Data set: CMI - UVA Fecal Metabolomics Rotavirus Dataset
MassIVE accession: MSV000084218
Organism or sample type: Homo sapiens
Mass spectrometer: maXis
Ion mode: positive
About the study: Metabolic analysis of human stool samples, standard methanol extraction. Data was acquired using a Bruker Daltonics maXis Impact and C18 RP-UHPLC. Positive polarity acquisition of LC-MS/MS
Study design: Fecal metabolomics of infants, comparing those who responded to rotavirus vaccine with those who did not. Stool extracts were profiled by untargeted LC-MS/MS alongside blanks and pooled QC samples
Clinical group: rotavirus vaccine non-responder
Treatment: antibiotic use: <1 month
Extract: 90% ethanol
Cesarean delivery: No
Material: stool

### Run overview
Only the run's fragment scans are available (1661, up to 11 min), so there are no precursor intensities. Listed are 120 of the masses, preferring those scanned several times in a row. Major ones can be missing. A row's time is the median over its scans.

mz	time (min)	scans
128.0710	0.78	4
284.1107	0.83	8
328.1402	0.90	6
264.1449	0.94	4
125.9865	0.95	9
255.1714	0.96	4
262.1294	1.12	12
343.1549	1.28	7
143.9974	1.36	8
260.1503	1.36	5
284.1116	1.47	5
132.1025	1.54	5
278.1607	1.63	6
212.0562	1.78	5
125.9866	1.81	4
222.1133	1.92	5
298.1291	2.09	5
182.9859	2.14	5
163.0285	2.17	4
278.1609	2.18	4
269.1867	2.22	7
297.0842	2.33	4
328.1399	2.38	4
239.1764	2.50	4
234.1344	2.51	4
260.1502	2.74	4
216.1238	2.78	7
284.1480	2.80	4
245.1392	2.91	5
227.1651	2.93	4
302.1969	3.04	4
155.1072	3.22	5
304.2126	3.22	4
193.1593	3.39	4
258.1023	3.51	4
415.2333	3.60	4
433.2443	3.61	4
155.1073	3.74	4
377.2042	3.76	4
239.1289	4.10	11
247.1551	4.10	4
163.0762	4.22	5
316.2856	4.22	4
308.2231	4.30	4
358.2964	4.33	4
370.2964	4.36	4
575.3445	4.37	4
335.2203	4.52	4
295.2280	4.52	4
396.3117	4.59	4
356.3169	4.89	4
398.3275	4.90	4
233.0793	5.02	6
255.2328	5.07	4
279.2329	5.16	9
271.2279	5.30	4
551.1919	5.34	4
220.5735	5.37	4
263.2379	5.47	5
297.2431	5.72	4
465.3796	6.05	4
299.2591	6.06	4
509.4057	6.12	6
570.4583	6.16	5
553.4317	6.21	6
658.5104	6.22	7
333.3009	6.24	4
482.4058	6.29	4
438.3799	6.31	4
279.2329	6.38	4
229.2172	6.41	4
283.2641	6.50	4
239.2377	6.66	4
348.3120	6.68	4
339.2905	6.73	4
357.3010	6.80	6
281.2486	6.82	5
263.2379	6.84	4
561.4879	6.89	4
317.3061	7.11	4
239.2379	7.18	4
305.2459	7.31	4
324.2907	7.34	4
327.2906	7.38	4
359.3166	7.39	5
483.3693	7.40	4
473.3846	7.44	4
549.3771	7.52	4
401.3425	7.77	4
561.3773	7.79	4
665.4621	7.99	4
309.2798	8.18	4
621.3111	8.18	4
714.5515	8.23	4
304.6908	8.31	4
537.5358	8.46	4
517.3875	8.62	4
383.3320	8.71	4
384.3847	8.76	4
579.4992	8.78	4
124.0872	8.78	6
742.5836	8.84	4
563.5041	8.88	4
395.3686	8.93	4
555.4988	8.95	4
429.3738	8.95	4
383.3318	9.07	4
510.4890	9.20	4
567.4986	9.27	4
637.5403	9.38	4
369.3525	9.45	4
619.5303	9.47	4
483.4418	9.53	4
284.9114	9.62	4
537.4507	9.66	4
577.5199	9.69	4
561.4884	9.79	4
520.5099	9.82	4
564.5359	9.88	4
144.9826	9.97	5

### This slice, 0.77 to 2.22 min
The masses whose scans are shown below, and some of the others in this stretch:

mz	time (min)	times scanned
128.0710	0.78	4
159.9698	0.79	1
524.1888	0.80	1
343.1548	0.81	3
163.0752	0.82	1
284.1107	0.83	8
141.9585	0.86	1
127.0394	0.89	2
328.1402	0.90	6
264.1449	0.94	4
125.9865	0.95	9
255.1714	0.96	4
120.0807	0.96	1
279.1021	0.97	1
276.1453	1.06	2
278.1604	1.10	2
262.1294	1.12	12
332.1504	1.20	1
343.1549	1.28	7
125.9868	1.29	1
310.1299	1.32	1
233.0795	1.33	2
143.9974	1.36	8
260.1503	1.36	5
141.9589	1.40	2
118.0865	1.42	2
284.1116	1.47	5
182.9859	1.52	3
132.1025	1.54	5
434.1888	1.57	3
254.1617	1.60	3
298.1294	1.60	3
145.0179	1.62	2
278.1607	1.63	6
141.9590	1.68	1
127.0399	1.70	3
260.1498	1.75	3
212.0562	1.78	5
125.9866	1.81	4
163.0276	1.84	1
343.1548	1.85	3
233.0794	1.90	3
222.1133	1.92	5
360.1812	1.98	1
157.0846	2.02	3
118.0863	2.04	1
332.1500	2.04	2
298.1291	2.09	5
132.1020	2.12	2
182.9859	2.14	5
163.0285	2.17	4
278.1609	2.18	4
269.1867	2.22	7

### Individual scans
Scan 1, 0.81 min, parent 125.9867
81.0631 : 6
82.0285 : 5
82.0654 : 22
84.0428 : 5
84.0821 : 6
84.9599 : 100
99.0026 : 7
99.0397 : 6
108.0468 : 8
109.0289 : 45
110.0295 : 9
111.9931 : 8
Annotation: Likely inorganic or metal-containing ion. Estimated probability 0.80.

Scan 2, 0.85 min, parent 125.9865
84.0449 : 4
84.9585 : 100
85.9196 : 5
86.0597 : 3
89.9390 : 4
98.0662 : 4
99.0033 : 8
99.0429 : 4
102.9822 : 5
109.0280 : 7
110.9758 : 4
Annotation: Likely inorganic or metal-containing ion. A better scan would help confirm this. Estimated probability 0.78.

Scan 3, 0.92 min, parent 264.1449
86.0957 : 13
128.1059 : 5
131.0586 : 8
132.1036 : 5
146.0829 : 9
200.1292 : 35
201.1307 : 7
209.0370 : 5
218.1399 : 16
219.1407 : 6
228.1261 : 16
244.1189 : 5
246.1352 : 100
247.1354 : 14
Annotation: Tentative composition C11H22NO6+. A better scan would help confirm this.

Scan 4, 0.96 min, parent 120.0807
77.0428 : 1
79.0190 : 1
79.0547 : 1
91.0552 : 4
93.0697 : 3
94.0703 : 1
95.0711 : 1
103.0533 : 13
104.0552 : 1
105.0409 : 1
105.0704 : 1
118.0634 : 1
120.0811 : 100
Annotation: Ion formula C8H10N+; adduct and structure open. A better scan would help confirm this.

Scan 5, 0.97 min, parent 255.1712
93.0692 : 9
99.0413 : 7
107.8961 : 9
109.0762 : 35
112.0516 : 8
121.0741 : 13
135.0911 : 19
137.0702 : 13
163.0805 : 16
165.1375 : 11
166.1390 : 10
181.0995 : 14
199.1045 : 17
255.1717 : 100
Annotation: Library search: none. Formula: undetermined. By mass alone: 109.0762 C6H9N2+, 93.0692 C7H9+.

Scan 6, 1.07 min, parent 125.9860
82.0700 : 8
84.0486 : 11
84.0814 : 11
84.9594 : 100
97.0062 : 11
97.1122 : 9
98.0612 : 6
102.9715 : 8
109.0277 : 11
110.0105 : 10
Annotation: Likely inorganic or metal-containing ion. Estimated probability 0.80.

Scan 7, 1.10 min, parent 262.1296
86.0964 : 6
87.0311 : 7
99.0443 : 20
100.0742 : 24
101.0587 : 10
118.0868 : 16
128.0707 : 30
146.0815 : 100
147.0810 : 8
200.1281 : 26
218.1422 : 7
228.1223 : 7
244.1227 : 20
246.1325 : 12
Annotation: Ion formula C11H20NO6+; adduct and structure open. Estimated probability 0.97.
Peaks: m/z 200.1281 C10H18NO3+ loss of CH2O3; m/z 147.0810 C10H11O+; m/z 146.0815 C6H12NO3+; m/z 128.0707 C6H10NO2+; m/z 118.0868 C5H12NO2+; m/z 99.0443 C5H7O2+; m/z 86.0964 C5H12N+

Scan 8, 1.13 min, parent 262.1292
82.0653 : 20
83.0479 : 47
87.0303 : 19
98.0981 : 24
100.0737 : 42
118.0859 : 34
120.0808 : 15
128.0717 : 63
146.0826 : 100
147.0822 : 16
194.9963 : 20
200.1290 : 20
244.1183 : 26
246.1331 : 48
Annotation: Tentative composition C11H20NO6+.

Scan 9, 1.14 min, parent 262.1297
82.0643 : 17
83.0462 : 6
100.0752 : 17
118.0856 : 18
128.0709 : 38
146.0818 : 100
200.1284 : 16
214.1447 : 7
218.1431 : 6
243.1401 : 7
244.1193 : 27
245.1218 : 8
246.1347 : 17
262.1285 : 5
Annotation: Ion formula C11H20NO6+; adduct and structure open. Estimated probability 0.97.
Peaks: m/z 262.1285 precursor; m/z 244.1193 C11H18NO5+ loss of H2O; m/z 200.1284 C10H18NO3+ loss of CH2O3; m/z 146.0818 C6H12NO3+; m/z 128.0709 C6H10NO2+; m/z 118.0856 C5H12NO2+; m/z 100.0752 C5H10NO+; m/z 82.0643 C5H8N+

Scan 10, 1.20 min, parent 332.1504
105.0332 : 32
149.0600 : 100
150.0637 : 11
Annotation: Ion formula C18H22NO5+; adduct and structure open. A better scan would help confirm this. Estimated probability 0.96.
Peaks: m/z 149.0600 C9H9O2+; m/z 105.0332 C7H5O+

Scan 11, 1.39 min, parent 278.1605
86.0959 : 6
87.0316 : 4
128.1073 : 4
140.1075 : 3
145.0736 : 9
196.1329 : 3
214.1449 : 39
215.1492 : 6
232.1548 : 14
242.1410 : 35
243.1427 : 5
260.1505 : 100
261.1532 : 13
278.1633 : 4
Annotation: C12H24NO6+; most likely C12H23NO6 as [M+H]+. No structure assigned. Estimated probability 0.99.
Peaks: m/z 278.1633 precursor; m/z 260.1505 C12H22NO5+ loss of H2O; m/z 232.1548 C11H22NO4+ loss of CH2O2; m/z 214.1449 C11H20NO3+ loss of CH2O2 + H2O; m/z 128.1073 C7H14NO+; m/z 86.0959 C5H12N+

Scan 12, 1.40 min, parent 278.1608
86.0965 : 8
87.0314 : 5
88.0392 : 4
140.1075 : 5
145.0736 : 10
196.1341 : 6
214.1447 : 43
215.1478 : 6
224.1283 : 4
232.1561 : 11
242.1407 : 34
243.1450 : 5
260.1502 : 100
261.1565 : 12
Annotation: C12H24NO6+; most likely C12H23NO6 as [M+H]+. No structure assigned. Estimated probability 0.99.
Peaks: m/z 260.1502 C12H22NO5+ loss of H2O; m/z 214.1447 C11H20NO3+ loss of CH2O2 + H2O; m/z 196.1341 C11H18NO2+; m/z 140.1075 C8H14NO+; m/z 88.0392 C3H6NO2+; m/z 86.0965 C5H12N+

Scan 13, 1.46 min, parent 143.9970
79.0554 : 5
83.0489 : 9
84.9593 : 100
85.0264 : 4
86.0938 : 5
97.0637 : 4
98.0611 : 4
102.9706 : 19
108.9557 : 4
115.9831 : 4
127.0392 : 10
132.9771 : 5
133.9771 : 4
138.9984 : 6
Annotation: Likely inorganic or metal-containing ion. Estimated probability 0.80.

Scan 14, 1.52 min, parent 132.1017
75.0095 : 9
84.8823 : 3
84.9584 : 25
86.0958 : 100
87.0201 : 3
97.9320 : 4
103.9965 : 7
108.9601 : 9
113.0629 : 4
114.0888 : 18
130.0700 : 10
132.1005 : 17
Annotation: C6H14NO2+; most likely C6H13NO2 as [M+H]+. No structure assigned. A better scan would help confirm this. Estimated probability 0.89.
Peaks: m/z 86.0958 C5H12N+ loss of CH2O2

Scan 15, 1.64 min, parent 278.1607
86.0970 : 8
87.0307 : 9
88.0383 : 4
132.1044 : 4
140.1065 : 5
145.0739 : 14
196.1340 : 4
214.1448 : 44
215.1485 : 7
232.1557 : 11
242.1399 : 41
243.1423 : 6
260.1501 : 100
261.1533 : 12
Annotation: C12H24NO6+; most likely C12H23NO6 as [M+H]+. No structure assigned. Estimated probability 0.99.
Peaks: m/z 260.1501 C12H22NO5+ loss of H2O; m/z 242.1399 C12H20NO4+ loss of 2 H2O; m/z 232.1557 C11H22NO4+ loss of CH2O2; m/z 214.1448 C11H20NO3+ loss of CH2O2 + H2O; m/z 140.1065 C8H14NO+; m/z 86.0970 C5H12N+

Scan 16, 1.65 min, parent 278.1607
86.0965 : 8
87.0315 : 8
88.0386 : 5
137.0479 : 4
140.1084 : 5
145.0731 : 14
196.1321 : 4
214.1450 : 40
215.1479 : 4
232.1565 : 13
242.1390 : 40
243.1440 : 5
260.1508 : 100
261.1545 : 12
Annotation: C12H24NO6+; most likely C12H23NO6 as [M+H]+. No structure assigned. Estimated probability 0.99.
Peaks: m/z 260.1508 C12H22NO5+ loss of H2O; m/z 242.1390 C12H20NO4+ loss of 2 H2O; m/z 214.1450 C11H20NO3+ loss of CH2O2 + H2O; m/z 88.0386 C3H6NO2+; m/z 86.0965 C5H12N+

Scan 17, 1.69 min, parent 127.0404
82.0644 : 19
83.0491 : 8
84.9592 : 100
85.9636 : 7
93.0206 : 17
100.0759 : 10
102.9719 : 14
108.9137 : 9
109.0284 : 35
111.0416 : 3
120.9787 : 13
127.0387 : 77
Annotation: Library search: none. Formula: undetermined. By mass alone: 109.0284 C6H5O2+, 83.0491 C5H7O+.

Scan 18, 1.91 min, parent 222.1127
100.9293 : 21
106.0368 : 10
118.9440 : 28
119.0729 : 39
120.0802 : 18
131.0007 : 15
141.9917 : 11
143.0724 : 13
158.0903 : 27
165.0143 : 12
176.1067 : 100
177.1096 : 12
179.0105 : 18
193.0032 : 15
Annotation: C12H16NO3+; most likely C12H15NO3 as [M+H]+. No structure assigned. Some main peaks are unassigned, so the spectrum may be mixed.

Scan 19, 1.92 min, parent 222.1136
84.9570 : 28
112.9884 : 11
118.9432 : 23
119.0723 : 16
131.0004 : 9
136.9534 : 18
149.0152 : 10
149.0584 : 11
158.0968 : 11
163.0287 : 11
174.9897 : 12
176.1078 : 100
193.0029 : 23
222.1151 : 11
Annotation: C12H16NO3+; most likely C12H15NO3 as [M+H]+. No structure assigned.

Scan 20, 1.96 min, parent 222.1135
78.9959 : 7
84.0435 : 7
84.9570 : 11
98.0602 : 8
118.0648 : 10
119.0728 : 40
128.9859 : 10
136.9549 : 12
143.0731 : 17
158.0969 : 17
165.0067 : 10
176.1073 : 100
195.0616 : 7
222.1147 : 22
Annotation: C12H16NO3+; most likely C12H15NO3 as [M+H]+. No structure assigned. Estimated probability 0.81.
Peaks: m/z 222.1147 precursor; m/z 176.1073 C11H14NO+ loss of CH2O2; m/z 158.0969 C11H12N+ loss of CH2O2 + H2O; m/z 143.0731 C10H9N+•; m/z 119.0728 C8H9N+•; m/z 118.0648 C8H8N+; m/z 98.0602 C5H8NO+

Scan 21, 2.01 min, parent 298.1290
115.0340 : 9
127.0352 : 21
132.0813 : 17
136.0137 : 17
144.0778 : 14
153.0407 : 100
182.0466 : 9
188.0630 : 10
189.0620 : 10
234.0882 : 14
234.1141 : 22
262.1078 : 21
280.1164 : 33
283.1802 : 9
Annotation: Tentative composition C14H20NO6+. A better scan would help confirm this.

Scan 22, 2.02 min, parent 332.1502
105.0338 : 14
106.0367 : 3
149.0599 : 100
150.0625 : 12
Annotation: Ion formula C18H22NO5+; adduct and structure open. A better scan would help confirm this. Estimated probability 0.90.
Peaks: m/z 149.0599 C9H9O2+; m/z 105.0338 C7H5O+

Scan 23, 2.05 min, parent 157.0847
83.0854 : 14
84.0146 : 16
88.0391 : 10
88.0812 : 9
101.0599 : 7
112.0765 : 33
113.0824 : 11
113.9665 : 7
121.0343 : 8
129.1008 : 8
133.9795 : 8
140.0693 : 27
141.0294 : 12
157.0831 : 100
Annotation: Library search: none. Formula: undetermined. By mass alone: 112.0765 C6H10NO+, 101.0599 C5H9O2+, 88.0391 C3H6NO2+, 83.0854 C6H11+.

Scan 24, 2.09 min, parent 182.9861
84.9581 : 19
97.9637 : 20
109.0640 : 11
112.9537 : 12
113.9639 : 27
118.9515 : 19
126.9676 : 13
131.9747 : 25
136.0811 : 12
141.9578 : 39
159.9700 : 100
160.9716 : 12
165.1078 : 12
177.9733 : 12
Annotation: Likely inorganic or metal-containing ion. Estimated probability 0.65.

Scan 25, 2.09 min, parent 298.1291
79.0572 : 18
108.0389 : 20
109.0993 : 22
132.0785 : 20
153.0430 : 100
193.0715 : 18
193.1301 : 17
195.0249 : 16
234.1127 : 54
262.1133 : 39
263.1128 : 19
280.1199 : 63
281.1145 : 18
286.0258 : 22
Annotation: Ion formula C14H20NO6+; adduct and structure open.

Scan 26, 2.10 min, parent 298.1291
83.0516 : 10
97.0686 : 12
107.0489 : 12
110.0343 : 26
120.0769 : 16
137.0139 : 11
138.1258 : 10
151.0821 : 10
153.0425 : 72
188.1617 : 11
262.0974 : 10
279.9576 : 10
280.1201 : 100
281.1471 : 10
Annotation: Tentative composition C14H20NO6+. A better scan would help confirm this.

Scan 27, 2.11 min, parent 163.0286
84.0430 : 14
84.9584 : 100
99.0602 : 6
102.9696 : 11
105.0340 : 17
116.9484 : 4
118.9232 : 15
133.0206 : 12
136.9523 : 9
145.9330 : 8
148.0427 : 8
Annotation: Likely inorganic or metal-containing ion. Estimated probability 0.80.

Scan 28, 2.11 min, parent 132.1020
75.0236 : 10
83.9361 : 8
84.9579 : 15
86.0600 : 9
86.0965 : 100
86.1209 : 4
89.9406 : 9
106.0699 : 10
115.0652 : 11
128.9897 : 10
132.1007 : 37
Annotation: C6H14NO2+; most likely C6H13NO2 as [M+H]+. No structure assigned. Estimated probability 0.94.
Possible structures for C6H13NO2 [M+H]+ (probability): Leucine, CC(C)CC(N)C(=O)O 38%; Isoleucine, CCC(C)C(N)C(=O)O 8%; none of these 54%
Peaks: m/z 132.1007 precursor; m/z 86.0965 C5H12N+ loss of CH2O2; m/z 86.0600 C4H8NO+ loss of C2H6O

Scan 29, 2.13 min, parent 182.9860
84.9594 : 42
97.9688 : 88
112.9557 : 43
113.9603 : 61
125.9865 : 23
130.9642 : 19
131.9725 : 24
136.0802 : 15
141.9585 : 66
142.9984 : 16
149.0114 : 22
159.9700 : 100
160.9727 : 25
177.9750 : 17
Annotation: Likely inorganic or metal-containing ion. Estimated probability 0.65.

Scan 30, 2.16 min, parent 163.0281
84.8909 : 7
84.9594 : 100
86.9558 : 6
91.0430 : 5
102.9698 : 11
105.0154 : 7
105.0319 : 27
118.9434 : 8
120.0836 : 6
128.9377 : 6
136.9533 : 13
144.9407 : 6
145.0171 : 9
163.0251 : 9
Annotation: Likely inorganic or metal-containing ion. Estimated probability 0.80.

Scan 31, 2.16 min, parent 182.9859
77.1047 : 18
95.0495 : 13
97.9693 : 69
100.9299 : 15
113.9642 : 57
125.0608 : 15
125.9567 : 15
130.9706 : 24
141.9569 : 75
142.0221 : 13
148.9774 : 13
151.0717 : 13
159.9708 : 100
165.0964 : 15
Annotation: Likely inorganic or metal-containing ion. A better scan would help confirm this. Estimated probability 0.78.

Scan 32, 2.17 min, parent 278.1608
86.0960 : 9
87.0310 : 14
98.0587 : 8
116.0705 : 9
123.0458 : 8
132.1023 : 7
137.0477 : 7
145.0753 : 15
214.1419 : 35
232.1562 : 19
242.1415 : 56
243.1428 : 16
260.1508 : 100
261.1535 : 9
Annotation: Tentative composition C12H24NO6+. A better scan would help confirm this.

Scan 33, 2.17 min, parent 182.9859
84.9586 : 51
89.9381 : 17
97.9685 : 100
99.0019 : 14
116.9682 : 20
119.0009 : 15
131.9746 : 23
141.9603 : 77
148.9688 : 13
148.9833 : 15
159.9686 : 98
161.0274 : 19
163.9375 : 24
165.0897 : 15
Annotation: Likely inorganic or metal-containing ion. Estimated probability 0.65.

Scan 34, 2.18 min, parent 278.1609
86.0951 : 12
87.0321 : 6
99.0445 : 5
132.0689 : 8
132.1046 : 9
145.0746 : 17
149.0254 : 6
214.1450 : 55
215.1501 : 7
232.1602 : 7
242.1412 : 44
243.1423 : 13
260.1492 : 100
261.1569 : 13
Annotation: C12H24NO6+; most likely C12H23NO6 as [M+H]+. No structure assigned. A better scan would help confirm this. Estimated probability 0.75.
Possible structures for C12H23NO6 [M+H]+ (probability): O=C(O)CCCCCN1CC(O)C(O)C(O)C1CO 15%; none of these 85%
Peaks: m/z 260.1492 C12H22NO5+ loss of H2O; m/z 214.1450 C11H20NO3+ loss of CH2O2 + H2O; m/z 99.0445 C5H7O2+

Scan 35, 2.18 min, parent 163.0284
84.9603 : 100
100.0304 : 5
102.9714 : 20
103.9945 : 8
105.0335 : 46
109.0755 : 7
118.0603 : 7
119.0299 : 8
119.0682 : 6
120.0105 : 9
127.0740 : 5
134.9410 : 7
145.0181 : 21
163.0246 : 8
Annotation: Likely inorganic or metal-containing ion. Estimated probability 0.80.

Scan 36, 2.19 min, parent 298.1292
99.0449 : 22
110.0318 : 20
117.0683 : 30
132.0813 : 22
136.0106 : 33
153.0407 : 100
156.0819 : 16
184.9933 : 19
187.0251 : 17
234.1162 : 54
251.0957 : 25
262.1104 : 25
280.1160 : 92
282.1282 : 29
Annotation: Tentative composition C14H20NO6+.

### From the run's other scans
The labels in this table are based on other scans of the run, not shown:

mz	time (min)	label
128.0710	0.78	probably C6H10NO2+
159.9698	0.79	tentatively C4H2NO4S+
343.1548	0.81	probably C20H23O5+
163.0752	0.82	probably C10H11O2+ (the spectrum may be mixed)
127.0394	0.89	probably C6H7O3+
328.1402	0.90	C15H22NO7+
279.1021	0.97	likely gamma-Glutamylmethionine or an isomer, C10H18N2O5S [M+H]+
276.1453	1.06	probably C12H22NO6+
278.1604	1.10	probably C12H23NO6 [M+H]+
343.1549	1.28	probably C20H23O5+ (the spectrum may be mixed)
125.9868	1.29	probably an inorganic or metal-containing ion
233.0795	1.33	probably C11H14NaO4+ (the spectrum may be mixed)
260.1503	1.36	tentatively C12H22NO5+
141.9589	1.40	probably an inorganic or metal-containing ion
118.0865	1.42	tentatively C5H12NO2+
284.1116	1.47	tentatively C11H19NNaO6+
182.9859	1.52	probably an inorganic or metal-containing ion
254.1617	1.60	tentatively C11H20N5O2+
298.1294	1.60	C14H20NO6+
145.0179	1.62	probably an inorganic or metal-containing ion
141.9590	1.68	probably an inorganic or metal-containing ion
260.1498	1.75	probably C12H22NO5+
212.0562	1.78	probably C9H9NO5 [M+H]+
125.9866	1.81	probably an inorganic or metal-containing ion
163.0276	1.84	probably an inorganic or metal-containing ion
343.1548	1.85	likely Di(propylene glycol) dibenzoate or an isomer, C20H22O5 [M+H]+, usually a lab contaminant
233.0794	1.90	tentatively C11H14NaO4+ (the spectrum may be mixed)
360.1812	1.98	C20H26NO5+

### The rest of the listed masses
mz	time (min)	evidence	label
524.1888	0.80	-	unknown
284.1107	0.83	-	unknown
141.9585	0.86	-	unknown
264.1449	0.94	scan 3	tentatively C11H22NO6+
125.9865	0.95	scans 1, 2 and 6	probably an inorganic or metal-containing ion
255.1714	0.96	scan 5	unknown
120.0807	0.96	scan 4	probably C8H10N+
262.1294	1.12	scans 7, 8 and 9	C11H20NO6+
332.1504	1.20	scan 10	probably C18H22NO5+
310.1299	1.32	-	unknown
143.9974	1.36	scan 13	probably an inorganic or metal-containing ion
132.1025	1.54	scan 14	probably C6H13NO2 [M+H]+
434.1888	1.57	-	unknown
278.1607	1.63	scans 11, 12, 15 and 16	probably C12H23NO6 [M+H]+
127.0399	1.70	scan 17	unknown
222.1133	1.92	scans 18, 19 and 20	probably C12H15NO3 [M+H]+ (the spectrum may be mixed)
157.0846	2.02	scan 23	unknown
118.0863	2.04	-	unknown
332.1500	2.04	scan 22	probably C18H22NO5+
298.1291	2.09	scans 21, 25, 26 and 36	tentatively C14H20NO6+
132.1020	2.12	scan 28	probably C6H13NO2 [M+H]+
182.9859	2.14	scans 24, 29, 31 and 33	probably an inorganic or metal-containing ion
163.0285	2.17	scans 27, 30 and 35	probably an inorganic or metal-containing ion
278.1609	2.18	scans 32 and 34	probably C12H23NO6 [M+H]+
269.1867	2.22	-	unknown